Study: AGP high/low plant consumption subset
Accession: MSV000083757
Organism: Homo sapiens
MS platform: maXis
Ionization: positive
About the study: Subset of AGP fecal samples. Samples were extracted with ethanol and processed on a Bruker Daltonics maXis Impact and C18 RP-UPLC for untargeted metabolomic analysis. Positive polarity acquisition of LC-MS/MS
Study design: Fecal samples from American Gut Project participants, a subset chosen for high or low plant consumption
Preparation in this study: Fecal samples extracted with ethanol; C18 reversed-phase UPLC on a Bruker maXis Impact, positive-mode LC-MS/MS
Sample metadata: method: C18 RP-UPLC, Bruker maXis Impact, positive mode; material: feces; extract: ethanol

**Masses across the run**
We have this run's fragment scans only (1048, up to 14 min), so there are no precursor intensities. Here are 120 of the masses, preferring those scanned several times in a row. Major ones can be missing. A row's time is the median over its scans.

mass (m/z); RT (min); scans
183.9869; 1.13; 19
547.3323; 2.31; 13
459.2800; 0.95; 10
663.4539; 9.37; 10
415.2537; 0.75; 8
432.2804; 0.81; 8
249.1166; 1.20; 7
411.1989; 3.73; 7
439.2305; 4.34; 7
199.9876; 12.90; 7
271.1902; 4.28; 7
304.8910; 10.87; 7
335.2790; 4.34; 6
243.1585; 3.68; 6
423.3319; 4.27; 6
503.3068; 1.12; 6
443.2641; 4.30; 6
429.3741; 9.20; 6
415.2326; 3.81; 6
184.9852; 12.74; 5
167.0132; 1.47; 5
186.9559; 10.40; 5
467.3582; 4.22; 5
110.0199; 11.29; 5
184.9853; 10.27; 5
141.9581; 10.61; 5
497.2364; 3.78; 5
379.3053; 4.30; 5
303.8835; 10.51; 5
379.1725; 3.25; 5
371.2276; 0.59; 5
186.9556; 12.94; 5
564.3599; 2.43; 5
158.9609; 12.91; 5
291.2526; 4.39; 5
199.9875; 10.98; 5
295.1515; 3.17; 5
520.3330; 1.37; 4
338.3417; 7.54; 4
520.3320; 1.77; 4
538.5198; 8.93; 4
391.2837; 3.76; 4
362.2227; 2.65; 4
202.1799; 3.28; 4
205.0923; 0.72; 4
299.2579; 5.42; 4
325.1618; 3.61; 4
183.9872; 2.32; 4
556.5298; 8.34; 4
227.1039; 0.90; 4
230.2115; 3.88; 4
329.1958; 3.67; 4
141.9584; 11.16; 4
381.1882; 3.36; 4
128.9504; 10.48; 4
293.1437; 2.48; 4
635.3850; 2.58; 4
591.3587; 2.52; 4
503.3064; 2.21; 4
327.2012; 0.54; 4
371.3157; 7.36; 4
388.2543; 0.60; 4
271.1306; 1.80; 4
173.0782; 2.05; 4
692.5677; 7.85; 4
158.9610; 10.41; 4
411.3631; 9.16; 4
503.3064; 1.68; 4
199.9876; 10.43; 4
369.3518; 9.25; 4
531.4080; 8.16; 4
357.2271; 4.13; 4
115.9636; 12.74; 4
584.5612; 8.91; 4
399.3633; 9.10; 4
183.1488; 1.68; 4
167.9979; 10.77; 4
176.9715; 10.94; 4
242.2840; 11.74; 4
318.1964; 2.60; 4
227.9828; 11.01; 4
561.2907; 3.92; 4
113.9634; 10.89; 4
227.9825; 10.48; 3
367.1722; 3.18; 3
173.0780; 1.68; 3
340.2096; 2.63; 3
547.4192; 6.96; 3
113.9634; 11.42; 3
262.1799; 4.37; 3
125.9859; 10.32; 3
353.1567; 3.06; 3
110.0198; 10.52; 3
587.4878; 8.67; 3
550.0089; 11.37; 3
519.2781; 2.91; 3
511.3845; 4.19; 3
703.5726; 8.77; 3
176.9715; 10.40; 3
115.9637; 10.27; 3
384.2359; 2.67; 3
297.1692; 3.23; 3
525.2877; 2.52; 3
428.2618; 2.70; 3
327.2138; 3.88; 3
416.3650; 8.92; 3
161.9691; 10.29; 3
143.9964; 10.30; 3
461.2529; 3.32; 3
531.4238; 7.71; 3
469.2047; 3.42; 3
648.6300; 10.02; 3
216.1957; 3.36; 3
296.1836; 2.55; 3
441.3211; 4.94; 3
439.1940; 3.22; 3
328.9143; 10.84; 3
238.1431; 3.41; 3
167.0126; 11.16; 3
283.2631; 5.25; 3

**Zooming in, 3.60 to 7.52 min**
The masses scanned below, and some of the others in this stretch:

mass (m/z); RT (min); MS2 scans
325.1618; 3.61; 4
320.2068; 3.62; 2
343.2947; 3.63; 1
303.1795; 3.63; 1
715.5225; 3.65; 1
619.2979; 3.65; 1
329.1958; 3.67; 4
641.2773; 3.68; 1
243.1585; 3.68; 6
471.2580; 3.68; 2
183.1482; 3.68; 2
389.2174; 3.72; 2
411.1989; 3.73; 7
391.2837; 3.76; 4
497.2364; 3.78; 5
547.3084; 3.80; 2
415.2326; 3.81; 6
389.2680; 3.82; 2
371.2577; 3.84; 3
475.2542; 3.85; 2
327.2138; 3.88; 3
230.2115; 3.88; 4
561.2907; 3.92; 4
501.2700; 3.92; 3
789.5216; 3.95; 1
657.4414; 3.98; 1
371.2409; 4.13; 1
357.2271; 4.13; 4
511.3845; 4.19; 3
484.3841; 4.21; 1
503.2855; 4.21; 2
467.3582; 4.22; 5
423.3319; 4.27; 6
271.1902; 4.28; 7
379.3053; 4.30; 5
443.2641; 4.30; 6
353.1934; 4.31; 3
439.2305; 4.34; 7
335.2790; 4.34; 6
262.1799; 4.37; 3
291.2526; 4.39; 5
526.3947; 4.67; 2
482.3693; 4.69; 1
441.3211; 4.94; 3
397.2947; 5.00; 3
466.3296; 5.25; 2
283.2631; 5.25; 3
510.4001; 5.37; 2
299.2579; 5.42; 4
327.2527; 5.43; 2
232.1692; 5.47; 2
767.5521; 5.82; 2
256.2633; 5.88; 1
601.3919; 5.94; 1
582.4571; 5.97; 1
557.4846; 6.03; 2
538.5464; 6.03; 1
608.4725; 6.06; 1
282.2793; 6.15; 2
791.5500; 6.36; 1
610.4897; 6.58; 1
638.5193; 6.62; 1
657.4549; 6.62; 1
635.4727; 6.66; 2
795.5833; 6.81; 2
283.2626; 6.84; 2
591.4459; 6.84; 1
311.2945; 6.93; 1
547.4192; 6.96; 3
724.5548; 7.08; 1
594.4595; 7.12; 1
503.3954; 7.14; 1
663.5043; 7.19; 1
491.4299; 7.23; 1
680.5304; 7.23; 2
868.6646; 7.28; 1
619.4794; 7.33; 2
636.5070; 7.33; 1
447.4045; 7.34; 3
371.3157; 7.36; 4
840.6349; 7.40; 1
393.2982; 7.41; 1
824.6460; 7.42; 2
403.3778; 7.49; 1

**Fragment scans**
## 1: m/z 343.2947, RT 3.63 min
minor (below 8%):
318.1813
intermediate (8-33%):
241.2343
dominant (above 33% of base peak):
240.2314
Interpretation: Composition C19H39N2O3+; not identified further.
Fragment ions:
- 240.2314 C15H30NO+ (loss of C4H9NO2)

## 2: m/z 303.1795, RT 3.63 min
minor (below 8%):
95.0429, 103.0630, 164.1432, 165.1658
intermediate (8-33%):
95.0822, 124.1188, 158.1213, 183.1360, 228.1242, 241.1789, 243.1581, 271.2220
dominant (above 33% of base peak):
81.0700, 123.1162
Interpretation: Ion C15H27O6+, likely [M+H]+ of C15H26O6; structure open.
Fragment ions:
- 243.1581 C13H23O4+ (loss of C2H4O2)
- 241.1789 C14H25O3+ (loss of CH2O3)
- 123.1162 C9H15+ (loss of C6H12O6)
- 81.0700 C6H9+

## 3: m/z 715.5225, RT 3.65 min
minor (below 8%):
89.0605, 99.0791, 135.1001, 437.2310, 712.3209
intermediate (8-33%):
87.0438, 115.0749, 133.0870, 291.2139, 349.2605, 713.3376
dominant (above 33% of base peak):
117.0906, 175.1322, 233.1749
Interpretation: Tentatively PPG (12), CC(O)COC(C)COC(C)COC(C)COC(C)COC(C)COC(C)COC(C)COC(C)COC(C)COC(C)COC(C)CO (C36H74O13, [M+H]+). Class: Organooxygen compounds.
Ranked candidates for C36H74O13 [M+H]+:
- PPG (12), CC(O)COC(C)COC(C)COC(C)COC(C)COC(C)COC(C)COC(C)COC(C)COC(C)COC(C)COC(C)CO (0.53)
- not listed (0.47)
Fragment ions:
- 233.1749 C12H25O4+
- 175.1322 C9H19O3+
- 117.0906 C6H13O2+
- 115.0749 C6H11O2+
- 87.0438 C4H7O2+

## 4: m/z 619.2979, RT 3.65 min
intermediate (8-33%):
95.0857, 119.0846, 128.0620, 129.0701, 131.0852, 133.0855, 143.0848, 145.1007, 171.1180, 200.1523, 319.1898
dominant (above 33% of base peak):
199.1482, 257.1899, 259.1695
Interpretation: Fragments with one fitting formula: 145.1007 C11H13+, 143.0848 C11H11+, 131.0852 C10H11+, 129.0701 C10H9+, 119.0846 C9H11+, 95.0857 C7H11+. No confident formula. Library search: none.

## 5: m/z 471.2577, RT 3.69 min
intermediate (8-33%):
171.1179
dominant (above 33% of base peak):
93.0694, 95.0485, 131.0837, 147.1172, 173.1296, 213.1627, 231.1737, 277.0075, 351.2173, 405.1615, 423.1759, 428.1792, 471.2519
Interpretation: Best ion formula, uncertain: C24H39O9+. A better scan would help confirm this.

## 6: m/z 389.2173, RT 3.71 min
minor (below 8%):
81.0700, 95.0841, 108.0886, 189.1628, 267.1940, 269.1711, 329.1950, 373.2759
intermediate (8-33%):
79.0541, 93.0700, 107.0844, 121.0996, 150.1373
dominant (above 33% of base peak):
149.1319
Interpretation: Ion C19H33O8+, likely [M+H]+ of C19H32O8; structure open.
Fragment ions:
- 189.1628 C14H21+
- 149.1319 C11H17+
- 107.0844 C8H11+
- 93.0700 C7H9+
- 81.0700 C6H9+
- 79.0541 C6H7+

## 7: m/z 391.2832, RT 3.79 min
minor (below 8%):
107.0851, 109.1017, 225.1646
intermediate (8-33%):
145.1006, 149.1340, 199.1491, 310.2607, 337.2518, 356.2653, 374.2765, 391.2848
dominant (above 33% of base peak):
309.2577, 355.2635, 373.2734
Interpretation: Tentative: 12-Ketolithocholic acid (C24H38O4, [M+H]+), C1CC2C3CCC4CC(O)CCC4(C)C3CC(=O)C2(C)C1C(C)CCC(=O)O, or a close isomer.
Fragment ions:
- 391.2848 C24H39O4+ (precursor)
- 373.2734 C24H37O3+ (loss of H2O)
- 355.2635 C24H35O2+ (loss of 2 H2O)
- 337.2518 C24H33O+ (loss of 3 H2O)
- 309.2577 C23H33+
- 145.1006 C11H13+
- 109.1017 C8H13+
- 107.0851 C8H11+

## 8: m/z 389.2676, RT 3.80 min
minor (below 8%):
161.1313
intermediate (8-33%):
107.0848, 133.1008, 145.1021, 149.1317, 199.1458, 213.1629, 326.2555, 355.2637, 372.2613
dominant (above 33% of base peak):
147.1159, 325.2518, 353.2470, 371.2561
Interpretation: Ion C24H37O4+, likely [M+H]+ of C24H36O4; structure open. Class: Steroids and steroid derivatives.
Ranked candidates for C24H36O4 [M+H]+:
- 3,12-Diketocholanic acid, CC(CCC(=O)O)C1CCC2C3CCC4CC(=O)CCC4(C)C3CC(=O)C12C (0.48)
- 7,12-Dioxo-5beta-cholan-24-oic acid, CC(CCC(=O)O)C1CCC2C3C(=O)CC4CCCCC4(C)C3CC(=O)C12C (0.04)
- CC(CCC(=O)O)C1CCC2C3CCC4CCCC(=O)C4(C)C3CC(=O)C12C (0.04)
- 3,7-Diketocholanic acid, CC(CCC(=O)O)C1CCC2C3C(=O)CC4CC(=O)CCC4(C)C3CCC12C (0.03)
- not listed (0.41)
Fragment ions:
- 371.2561 C24H35O3+ (loss of H2O)
- 353.2470 C24H33O2+ (loss of 2 H2O)
- 325.2518 C23H33O+ (loss of CH2O2 + H2O)
- 213.1629 C16H21+ (loss of C8H16O4)
- 161.1313 C12H17+
- 149.1317 C11H17+
- 147.1159 C11H15+
- 133.1008 C10H13+
- 107.0848 C8H11+

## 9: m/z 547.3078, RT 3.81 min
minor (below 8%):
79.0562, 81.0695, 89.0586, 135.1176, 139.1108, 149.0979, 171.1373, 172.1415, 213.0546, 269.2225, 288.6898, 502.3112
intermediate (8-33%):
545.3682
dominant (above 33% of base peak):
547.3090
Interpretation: Fragments with one fitting formula: 89.0586 C4H9O2+, 81.0695 C6H9+. No confident formula. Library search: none.

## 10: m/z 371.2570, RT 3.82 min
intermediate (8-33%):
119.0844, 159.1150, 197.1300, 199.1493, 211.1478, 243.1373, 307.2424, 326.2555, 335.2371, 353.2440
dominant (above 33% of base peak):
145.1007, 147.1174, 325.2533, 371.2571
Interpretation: Appears at about the same time as scan 8, and the two masses fit one molecule, C24H36O4, as [M+H]+ there and [M+H-H2O]+ here. So this ion is probably C24H35O3+.
Fragment ions:
- 371.2571 C24H35O3+ (precursor)
- 335.2371 C24H31O+ (loss of 2 H2O)
- 325.2533 C23H33O+ (loss of CH2O2)
- 307.2424 C23H31+ (loss of CH2O2 + H2O)
- 243.1373 C16H19O2+ (loss of C8H16O)
- 211.1478 C16H19+ (loss of C8H16O3)
- 145.1007 C11H13+
- 119.0844 C9H11+

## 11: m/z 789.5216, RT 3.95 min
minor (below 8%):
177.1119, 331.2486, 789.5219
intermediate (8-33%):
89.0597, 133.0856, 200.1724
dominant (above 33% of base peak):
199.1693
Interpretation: Best ion formula, uncertain: C38H77O16+.
Fragment ions:
- 789.5219 C38H77O16+ (precursor)
- 199.1693 C12H23O2+
- 177.1119 C8H17O4+
- 133.0856 C6H13O3+
- 89.0597 C4H9O2+

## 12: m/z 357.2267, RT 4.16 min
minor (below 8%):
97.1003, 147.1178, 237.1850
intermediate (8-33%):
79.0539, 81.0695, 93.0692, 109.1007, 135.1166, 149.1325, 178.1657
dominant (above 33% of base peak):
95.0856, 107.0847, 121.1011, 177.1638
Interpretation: Ion C19H33O6+, likely [M+H]+ of C19H32O6; structure open.
Fragment ions:
- 237.1850 C15H25O2+ (loss of C4H8O4)
- 177.1638 C13H21+ (loss of C6H12O6)
- 149.1325 C11H17+
- 135.1166 C10H15+
- 121.1011 C9H13+
- 109.1007 C8H13+
- 107.0847 C8H11+
- 95.0856 C7H11+
- 93.0692 C7H9+
- 81.0695 C6H9+
- 79.0539 C6H7+

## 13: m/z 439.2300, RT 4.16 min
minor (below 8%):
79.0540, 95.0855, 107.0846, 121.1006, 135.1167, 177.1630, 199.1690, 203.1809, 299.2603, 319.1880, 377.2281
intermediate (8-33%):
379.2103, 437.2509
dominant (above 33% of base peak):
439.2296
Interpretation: Ion C21H36NaO8+, likely [M+Na]+ of C21H36O8; structure open.
Fragment ions:
- 439.2296 C21H36NaO8+ (precursor)
- 379.2103 C21H31O6+
- 377.2281 C20H34NaO5+ (loss of CH2O3)
- 199.1690 C12H23O2+
- 177.1630 C13H21+
- 135.1167 C10H15+
- 121.1006 C9H13+
- 107.0846 C8H11+
- 95.0855 C7H11+
- 79.0540 C6H7+

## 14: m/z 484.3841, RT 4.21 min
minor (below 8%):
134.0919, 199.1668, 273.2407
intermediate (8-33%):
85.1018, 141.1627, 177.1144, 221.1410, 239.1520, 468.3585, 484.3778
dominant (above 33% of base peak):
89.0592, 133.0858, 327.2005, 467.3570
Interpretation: Composition C24H54NO8+; not identified further.
Fragment ions:
- 484.3778 C24H54NO8+ (precursor)
- 467.3570 C24H51O8+ (loss of NH3)
- 327.2005 C14H31O8+ (loss of C10H23N)
- 239.1520 C13H21NO3+•
- 221.1410 C13H19NO2+•
- 177.1144 C11H15NO+•
- 141.1627 C10H21+
- 133.0858 C6H13O3+
- 89.0592 C4H9O2+
- 85.1018 C6H13+

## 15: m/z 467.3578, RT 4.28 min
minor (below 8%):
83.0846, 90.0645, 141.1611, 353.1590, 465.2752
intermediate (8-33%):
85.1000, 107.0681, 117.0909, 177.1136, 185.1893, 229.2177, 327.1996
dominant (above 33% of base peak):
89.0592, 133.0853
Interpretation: Ion C24H51O8+, likely [M+H]+ of C24H50O8; structure open. Class: Organooxygen compounds.
Ranked candidates for C24H50O8 [M+H]+:
- CCCCCCCCCCOCCOCCOCCOCCOCCOCCOCCO (0.47)
- not listed (0.53)
Fragment ions:
- 327.1996 C14H31O8+ (loss of C10H20)
- 185.1893 C12H25O+
- 133.0853 C6H13O3+
- 117.0909 C6H13O2+
- 89.0592 C4H9O2+
- 85.1000 C6H13+
- 83.0846 C6H11+

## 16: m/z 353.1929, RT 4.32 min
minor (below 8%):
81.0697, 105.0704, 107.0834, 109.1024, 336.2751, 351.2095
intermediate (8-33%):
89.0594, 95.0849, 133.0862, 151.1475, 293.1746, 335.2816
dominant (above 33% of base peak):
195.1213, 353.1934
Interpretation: Ion C17H30NaO6+, likely [M+Na]+ of C17H30O6; structure open.
Ranked candidates for C17H30O6 [M+Na]+:
- CCCCCCCCC(OC(C)=O)C(COC(C)=O)OC(C)=O (in silico) (0.05)
- 2,2-bis(acetyloxymethyl)nonyl acetate, CCCCCCCC(COC(C)=O)(COC(C)=O)COC(C)=O (0.05)
- not listed (0.90)
Fragment ions:
- 353.1934 C17H30NaO6+ (precursor)
- 293.1746 C17H25O4+
- 195.1213 C8H19O5+ (loss of C9H11NaO)
- 151.1475 C11H19+
- 133.0862 C6H13O3+
- 105.0704 C8H9+
- 95.0849 C7H11+
- 89.0594 C4H9O2+
- 81.0697 C6H9+

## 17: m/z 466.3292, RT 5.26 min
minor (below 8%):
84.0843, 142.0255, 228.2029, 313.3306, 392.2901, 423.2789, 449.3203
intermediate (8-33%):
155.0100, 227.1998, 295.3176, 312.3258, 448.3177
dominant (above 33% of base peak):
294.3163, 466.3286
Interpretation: Ion C23H49NO6P+, likely [M+H]+ of C23H48NO6P; structure open.
Ranked candidates for C23H48NO6P [M+H]+:
- CCCCCCCCC=CCCCCCCCCNCCOP(=O)(O)OCC(O)CO (in silico) (0.09)
- not listed (0.91)
Fragment ions:
- 466.3286 C23H49NO6P+ (precursor)
- 448.3177 C23H47NO5P+ (loss of H2O)
- 392.2901 C20H43NO4P+ (loss of C3H6O2)
- 312.3258 C20H42NO+ (loss of C3H7O5P)
- 294.3163 C20H40N+ (loss of C3H9O6P)
- 227.1998 C14H27O2+
- 155.0100 C3H8O5P+
- 142.0255 C2H9NO4P+

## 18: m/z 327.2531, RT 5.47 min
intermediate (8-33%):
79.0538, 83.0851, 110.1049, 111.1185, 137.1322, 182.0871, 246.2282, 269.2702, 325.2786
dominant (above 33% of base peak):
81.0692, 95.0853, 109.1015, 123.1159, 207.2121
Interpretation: Composition C19H35O4+; not identified further.
Fragment ions:
- 137.1322 C10H17+ (loss of C9H18O4)
- 123.1159 C9H15+
- 109.1015 C8H13+
- 95.0853 C7H11+
- 83.0851 C6H11+
- 81.0692 C6H9+
- 79.0538 C6H7+

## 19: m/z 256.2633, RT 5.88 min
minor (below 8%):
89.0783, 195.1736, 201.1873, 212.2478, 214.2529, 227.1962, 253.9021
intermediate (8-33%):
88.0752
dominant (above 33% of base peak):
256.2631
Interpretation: Ion C16H34NO+, likely [M+H]+ of C16H33NO; structure open.
Ranked candidates for C16H33NO [M+H]+:
- Palmitamide, CCCCCCCCCCCCCCCC(N)=O (0.17)
- not listed (0.83)
Fragment ions:
- 256.2631 C16H34NO+ (precursor)
- 214.2529 C14H32N+ (loss of C2H2O)
- 88.0752 C4H10NO+ (loss of C12H24)

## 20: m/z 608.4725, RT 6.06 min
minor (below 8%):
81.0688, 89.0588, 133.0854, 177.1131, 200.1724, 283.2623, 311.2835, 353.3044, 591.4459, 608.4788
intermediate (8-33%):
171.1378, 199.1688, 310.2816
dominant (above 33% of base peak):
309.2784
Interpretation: Ion C32H66NO9+, likely [M+NH4]+ of C32H62O9; structure open.
Ranked candidates for C32H62O9 [M+NH4]+:
- CCCCCCCCC=CCCCCCCCC(=O)OCCOCCOCCOCCOCCOCCOCCO (in silico) (0.17)
- not listed (0.83)
Fragment ions:
- 591.4459 C32H63O9+ (loss of NH3)
- 309.2784 C20H37O2+
- 199.1688 C12H23O2+
- 171.1378 C10H19O2+

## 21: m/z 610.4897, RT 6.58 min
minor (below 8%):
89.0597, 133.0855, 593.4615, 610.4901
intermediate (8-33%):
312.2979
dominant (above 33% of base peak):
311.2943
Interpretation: Ion C32H68NO9+, likely [M+NH4]+ of C32H64O9; structure open.
Fragment ions:
- 610.4901 C32H68NO9+ (precursor)
- 593.4615 C32H65O9+ (loss of NH3)
- 311.2943 C20H39O2+

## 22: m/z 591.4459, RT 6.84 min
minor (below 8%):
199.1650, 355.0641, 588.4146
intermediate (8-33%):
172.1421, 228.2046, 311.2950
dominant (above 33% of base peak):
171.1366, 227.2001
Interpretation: Likely CCCCCCCCCCCC(=O)OCCOCCOCCOCCOCCOCCOC(=O)CCCCCCC or a close isomer (C32H62O9, [M+H]+).
Fragment ions:
- 311.2950 C20H39O2+
- 227.2001 C14H27O2+
- 171.1366 C10H19O2+

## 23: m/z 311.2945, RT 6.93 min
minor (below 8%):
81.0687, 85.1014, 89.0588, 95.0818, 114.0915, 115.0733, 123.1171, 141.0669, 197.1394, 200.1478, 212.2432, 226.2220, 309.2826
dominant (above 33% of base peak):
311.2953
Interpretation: Ion C20H39O2+, likely [M+H]+ of C20H38O2; structure open.

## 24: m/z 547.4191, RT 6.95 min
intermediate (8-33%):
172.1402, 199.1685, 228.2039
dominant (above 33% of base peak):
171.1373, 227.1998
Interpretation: [M+H]+ of C30H58O8; a weak lead is CCCCCCCCCCCC(=O)OCCOCCOCCOCCOCCOC(=O)CCCCCCC or something close to it. Class: Glycerolipids.
Fragment ions:
- 227.1998 C14H27O2+
- 199.1685 C12H23O2+
- 171.1373 C10H19O2+

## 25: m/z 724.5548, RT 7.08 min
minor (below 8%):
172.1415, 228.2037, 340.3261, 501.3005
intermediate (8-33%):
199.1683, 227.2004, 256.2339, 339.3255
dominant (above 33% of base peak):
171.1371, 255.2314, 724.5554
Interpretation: Ion C38H78NO11+, likely [M+NH4]+ of C38H74O11; structure open. Class: Glycerolipids.
Ranked candidates for C38H74O11 [M+NH4]+:
- CCCCCCCCCCCCCC(=O)OCCOCCOCCOCCOCCOCCOCCOCCOC(=O)CCCCCCC (in silico) (0.18)
- CCCCCCCCCCCC(=O)OCCOCCOCCOCCOCCOCCOCCOCCOC(=O)CCCCCCCCC (0.04)
- not listed (0.78)
Fragment ions:
- 724.5554 C38H78NO11+ (precursor)
- 339.3255 C22H43O2+
- 255.2314 C16H31O2+
- 227.2004 C14H27O2+
- 199.1683 C12H23O2+
- 171.1371 C10H19O2+

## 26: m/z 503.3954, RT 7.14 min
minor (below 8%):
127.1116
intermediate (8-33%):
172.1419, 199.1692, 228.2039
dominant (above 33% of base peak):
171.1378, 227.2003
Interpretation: [M+H]+ of C28H54O7; a weak lead is CCCCCCCCCCCC(=O)OCCOCCOCCOCCOC(=O)CCCCCCC or something close to it.
Fragment ions:
- 227.2003 C14H27O2+
- 199.1692 C12H23O2+
- 171.1378 C10H19O2+

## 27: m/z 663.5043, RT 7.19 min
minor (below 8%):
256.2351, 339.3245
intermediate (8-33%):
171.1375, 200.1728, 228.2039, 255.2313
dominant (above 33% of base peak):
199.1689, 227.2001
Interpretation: Composition C36H71O10+; not identified further. This ion alone may not settle the call.
Fragment ions:
- 255.2313 C16H31O2+
- 227.2001 C14H27O2+
- 199.1689 C12H23O2+
- 171.1375 C10H19O2+

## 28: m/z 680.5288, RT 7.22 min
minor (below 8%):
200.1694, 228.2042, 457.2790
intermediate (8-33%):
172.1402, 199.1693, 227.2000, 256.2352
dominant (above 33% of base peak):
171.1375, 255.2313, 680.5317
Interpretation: Ion C36H74NO10+, likely [M+NH4]+ of C36H70O10; structure open.
Ranked candidates for C36H70O10 [M+NH4]+:
- CCCCCCCCCCCCCC(=O)OCCOCCOCCOCCOCCOCCOCCOC(=O)CCCCCCC (in silico) (0.20)
- not listed (0.80)
Fragment ions:
- 680.5317 C36H74NO10+ (precursor)
- 255.2313 C16H31O2+
- 227.2000 C14H27O2+
- 199.1693 C12H23O2+
- 171.1375 C10H19O2+

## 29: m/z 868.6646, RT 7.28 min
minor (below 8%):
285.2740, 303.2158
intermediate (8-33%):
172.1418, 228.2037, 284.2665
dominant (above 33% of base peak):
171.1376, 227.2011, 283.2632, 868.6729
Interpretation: Ion C46H94NO13+, likely [M+NH4]+ of C46H90O13; structure open. Class: Glycerolipids.
Ranked candidates for C46H90O13 [M+NH4]+:
- CCCCCCCCCCCCCCCC(=O)OCCOCCOCCOCCOCCOCCOCCOCCOCCOCCOC(=O)CCCCCCCCC (0.43)
- CCCCCCCCCCCCCCCCCC(=O)OCCOCCOCCOCCOCCOCCOCCOCCOCCOCCOC(=O)CCCCCCC (0.14)
- CCCCCCCCCCCCCC(=O)OCCOCCOCCOCCOCCOCCOCCOCCOCCOCCOC(=O)CCCCCCCCCCC (in silico) (0.07)
- not listed (0.36)
Fragment ions:
- 868.6729 C46H94NO13+ (precursor)
- 283.2632 C18H35O2+
- 227.2011 C14H27O2+
- 171.1376 C10H19O2+

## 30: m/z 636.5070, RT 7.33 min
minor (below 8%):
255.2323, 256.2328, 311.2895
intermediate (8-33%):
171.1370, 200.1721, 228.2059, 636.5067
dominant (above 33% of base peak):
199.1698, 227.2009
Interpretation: Best ion formula, uncertain: C34H70NO9+. A better scan would help confirm this.

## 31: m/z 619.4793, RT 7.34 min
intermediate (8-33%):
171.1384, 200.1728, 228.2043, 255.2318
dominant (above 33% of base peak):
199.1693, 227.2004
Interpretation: Likely CCCCCCCCCCCC(=O)OCCOCCOCCOCCOCCOCCOC(=O)CCCCCCCCC or a close isomer (C34H66O9, [M+H]+).
Fragment ions:
- 255.2318 C16H31O2+
- 227.2004 C14H27O2+
- 199.1693 C12H23O2+
- 171.1384 C10H19O2+

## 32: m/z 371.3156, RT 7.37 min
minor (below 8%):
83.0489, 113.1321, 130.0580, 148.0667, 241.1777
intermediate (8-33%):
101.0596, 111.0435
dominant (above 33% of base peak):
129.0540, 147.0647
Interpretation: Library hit: Di(2-ethylhexyl) adipate; C22H42O4; [M+H]+; CCCCC(CC)COC(=O)CCCCC(=O)OCC(CC)CCCC.
Fragment ions:
- 147.0647 C6H11O4+
- 129.0540 C6H9O3+
- 111.0435 C6H7O2+
- 101.0596 C5H9O2+

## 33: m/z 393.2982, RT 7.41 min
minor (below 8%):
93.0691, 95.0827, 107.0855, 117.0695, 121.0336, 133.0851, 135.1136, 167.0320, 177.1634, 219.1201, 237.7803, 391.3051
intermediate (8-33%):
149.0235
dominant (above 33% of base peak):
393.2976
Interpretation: Comes out with scan 32, and together they fit one molecule, C22H42O4, as [M+H]+ there and [M+Na]+ here. That would make the ion C22H42NaO4+.

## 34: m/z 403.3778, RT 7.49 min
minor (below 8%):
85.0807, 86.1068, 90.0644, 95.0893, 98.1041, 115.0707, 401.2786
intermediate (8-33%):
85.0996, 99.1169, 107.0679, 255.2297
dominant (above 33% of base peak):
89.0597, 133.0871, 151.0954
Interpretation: [M+H]+ of C24H50O4; a weak lead is 2-[2-(2-octadecoxyethoxy)ethoxy]ethanol, CCCCCCCCCCCCCCCCCCOCCOCCOCCO or something close to it. A better scan would help confirm this.
Fragment ions:
- 151.0954 C6H15O4+
- 99.1169 C7H15+

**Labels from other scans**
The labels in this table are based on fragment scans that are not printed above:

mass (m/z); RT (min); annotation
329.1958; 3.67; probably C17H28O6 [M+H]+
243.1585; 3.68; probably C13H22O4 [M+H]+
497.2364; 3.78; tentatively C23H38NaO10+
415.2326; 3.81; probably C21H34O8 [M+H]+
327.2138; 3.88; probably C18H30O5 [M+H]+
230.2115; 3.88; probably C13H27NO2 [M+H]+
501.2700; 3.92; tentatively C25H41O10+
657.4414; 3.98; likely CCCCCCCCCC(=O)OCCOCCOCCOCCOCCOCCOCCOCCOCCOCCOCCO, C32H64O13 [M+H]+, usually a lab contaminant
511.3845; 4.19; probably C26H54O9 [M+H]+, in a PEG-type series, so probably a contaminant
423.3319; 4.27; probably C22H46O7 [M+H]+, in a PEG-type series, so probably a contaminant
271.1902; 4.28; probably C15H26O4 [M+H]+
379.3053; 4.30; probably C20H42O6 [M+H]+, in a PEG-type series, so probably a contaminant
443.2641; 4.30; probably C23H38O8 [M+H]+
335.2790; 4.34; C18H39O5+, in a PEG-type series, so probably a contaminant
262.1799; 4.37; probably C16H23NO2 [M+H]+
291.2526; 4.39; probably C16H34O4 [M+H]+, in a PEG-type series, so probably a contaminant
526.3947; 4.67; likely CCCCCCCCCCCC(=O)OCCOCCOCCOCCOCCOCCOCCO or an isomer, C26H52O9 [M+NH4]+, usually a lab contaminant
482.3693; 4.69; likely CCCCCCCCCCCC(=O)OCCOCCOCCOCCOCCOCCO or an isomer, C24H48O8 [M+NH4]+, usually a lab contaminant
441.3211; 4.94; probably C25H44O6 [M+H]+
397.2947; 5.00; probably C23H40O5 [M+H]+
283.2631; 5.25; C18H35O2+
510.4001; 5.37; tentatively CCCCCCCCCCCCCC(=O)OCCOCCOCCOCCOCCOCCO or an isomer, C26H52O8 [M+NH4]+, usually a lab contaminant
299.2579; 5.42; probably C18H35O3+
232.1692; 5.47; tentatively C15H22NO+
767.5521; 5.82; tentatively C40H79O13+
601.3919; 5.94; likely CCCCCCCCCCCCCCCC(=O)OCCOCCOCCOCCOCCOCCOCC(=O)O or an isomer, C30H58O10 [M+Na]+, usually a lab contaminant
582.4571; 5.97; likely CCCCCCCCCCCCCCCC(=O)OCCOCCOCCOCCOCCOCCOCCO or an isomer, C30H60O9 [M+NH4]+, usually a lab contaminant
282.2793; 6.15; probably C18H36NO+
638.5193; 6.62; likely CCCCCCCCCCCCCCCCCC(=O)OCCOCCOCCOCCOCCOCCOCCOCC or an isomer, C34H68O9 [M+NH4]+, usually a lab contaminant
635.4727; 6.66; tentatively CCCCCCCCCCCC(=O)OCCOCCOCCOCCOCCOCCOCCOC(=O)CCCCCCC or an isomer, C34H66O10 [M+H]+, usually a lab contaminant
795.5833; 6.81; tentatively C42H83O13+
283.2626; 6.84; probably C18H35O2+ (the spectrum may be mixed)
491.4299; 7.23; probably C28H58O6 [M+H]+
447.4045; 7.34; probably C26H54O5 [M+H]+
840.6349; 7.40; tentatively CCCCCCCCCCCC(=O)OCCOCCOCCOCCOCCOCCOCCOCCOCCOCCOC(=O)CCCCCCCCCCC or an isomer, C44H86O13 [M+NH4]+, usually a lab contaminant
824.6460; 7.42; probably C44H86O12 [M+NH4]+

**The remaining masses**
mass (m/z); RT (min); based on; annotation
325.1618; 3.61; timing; probably [M+Na]+ of the molecule that gives 303.1795 (C15H26O6)
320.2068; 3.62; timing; probably [M+NH4]+ of the molecule that gives 303.1795 (C15H26O6)
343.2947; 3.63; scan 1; C19H39N2O3+
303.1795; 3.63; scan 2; probably C15H26O6 [M+H]+
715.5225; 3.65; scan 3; tentatively PPG (12), C36H74O13 [M+H]+, usually a lab contaminant
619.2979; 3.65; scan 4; not assigned
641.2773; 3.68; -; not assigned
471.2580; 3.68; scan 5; tentatively C24H39O9+
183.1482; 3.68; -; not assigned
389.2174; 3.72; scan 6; probably C19H32O8 [M+H]+
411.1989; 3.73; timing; probably [M+Na]+ of the molecule that gives 389.2174 (C19H32O8)
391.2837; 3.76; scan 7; tentatively 12-Ketolithocholic acid or an isomer, C24H38O4 [M+H]+
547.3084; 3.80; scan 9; not assigned
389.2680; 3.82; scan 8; probably C24H36O4 [M+H]+
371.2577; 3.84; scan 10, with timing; probably [M+H-H2O]+ of the molecule that gives 389.2680 (C24H36O4)
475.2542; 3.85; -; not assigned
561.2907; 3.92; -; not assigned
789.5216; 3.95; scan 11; tentatively C38H77O16+
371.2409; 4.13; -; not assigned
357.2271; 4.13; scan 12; probably C19H32O6 [M+H]+
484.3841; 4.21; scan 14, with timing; probably [M+NH4]+ of the molecule that gives 467.3582 (C24H50O8), in a PEG-type series, so probably a contaminant
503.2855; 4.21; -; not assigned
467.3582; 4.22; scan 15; probably C24H50O8 [M+H]+, in a PEG-type series, so probably a contaminant
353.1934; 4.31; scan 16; probably C17H30O6 [M+Na]+
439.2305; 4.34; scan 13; probably C21H36O8 [M+Na]+
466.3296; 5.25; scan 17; probably C23H48NO6P [M+H]+
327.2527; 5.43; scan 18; C19H35O4+
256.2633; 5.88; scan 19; probably C16H33NO [M+H]+
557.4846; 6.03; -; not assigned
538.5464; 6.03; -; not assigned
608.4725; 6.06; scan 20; probably C32H62O9 [M+NH4]+
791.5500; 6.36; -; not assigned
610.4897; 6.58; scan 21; probably C32H64O9 [M+NH4]+
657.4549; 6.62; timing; probably [M+Na]+ of the molecule that gives 635.4727 (C34H66O10), usually a lab contaminant
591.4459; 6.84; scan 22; likely CCCCCCCCCCCC(=O)OCCOCCOCCOCCOCCOCCOC(=O)CCCCCCC or an isomer, C32H62O9 [M+H]+, usually a lab contaminant
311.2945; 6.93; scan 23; probably C20H38O2 [M+H]+
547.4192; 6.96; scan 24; tentatively CCCCCCCCCCCC(=O)OCCOCCOCCOCCOCCOC(=O)CCCCCCC or an isomer, C30H58O8 [M+H]+, usually a lab contaminant
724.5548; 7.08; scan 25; probably C38H74O11 [M+NH4]+
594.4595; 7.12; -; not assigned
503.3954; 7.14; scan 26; tentatively CCCCCCCCCCCC(=O)OCCOCCOCCOCCOC(=O)CCCCCCC or an isomer, C28H54O7 [M+H]+, usually a lab contaminant
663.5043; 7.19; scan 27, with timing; probably [M+H]+ of the molecule that gives 680.5304 (C36H70O10)
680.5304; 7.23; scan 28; probably C36H70O10 [M+NH4]+
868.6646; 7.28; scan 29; probably C46H90O13 [M+NH4]+
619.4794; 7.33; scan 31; likely CCCCCCCCCCCC(=O)OCCOCCOCCOCCOCCOCCOC(=O)CCCCCCCCC or an isomer, C34H66O9 [M+H]+, usually a lab contaminant
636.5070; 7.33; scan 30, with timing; probably [M+NH4]+ of the molecule that gives 619.4794 (C34H66O9), usually a lab contaminant
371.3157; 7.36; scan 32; putatively Di(2-ethylhexyl) adipate, C22H42O4 [M+H]+, usually a lab contaminant
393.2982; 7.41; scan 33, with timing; probably [M+Na]+ of the molecule that gives 371.3157 (putatively Di(2-ethylhexyl) adipate), usually a lab contaminant
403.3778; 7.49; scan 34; tentatively 2-[2-(2-octadecoxyethoxy)ethoxy]ethanol or an isomer, C24H50O4 [M+H]+, usually a lab contaminant

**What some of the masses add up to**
- At 3.63 min, 3 masses probably come from one molecule, C15H26O6: 303.1795 [M+H]+, 325.1618 [M+Na]+ and 320.2068 [M+NH4]+.
- At 3.72 min, 2 masses probably come from one molecule, C19H32O8: 389.2174 [M+H]+ and 411.1989 [M+Na]+.
- At 3.82 min, 2 masses probably come from one molecule, C24H36O4: 389.2680 [M+H]+ and 371.2577 [M+H-H2O]+.
- At 4.22 min, 2 masses probably come from one molecule, C24H50O8, in a PEG-type series, so probably a contaminant: 467.3582 [M+H]+ and 484.3841 [M+NH4]+.
- At 6.66 min, 2 masses probably come from one molecule, tentatively CCCCCCCCCCCC(=O)OCCOCCOCCOCCOCCOCCOCCOC(=O)CCCCCCC or an isomer (C34H66O10), usually a lab contaminant: 635.4727 [M+H]+ and 657.4549 [M+Na]+.
- At 7.23 min, 2 masses probably come from one molecule, C36H70O10: 680.5304 [M+NH4]+ and 663.5043 [M+H]+.
- At 7.33 min, 2 masses probably come from one molecule, likely CCCCCCCCCCCC(=O)OCCOCCOCCOCCOCCOCCOC(=O)CCCCCCCCC or an isomer (C34H66O9), usually a lab contaminant: 619.4794 [M+H]+ and 636.5070 [M+NH4]+.
- At 7.36 min, 2 masses probably come from one molecule, putatively Di(2-ethylhexyl) adipate (C22H42O4), usually a lab contaminant: 371.3157 [M+H]+ and 393.2982 [M+Na]+.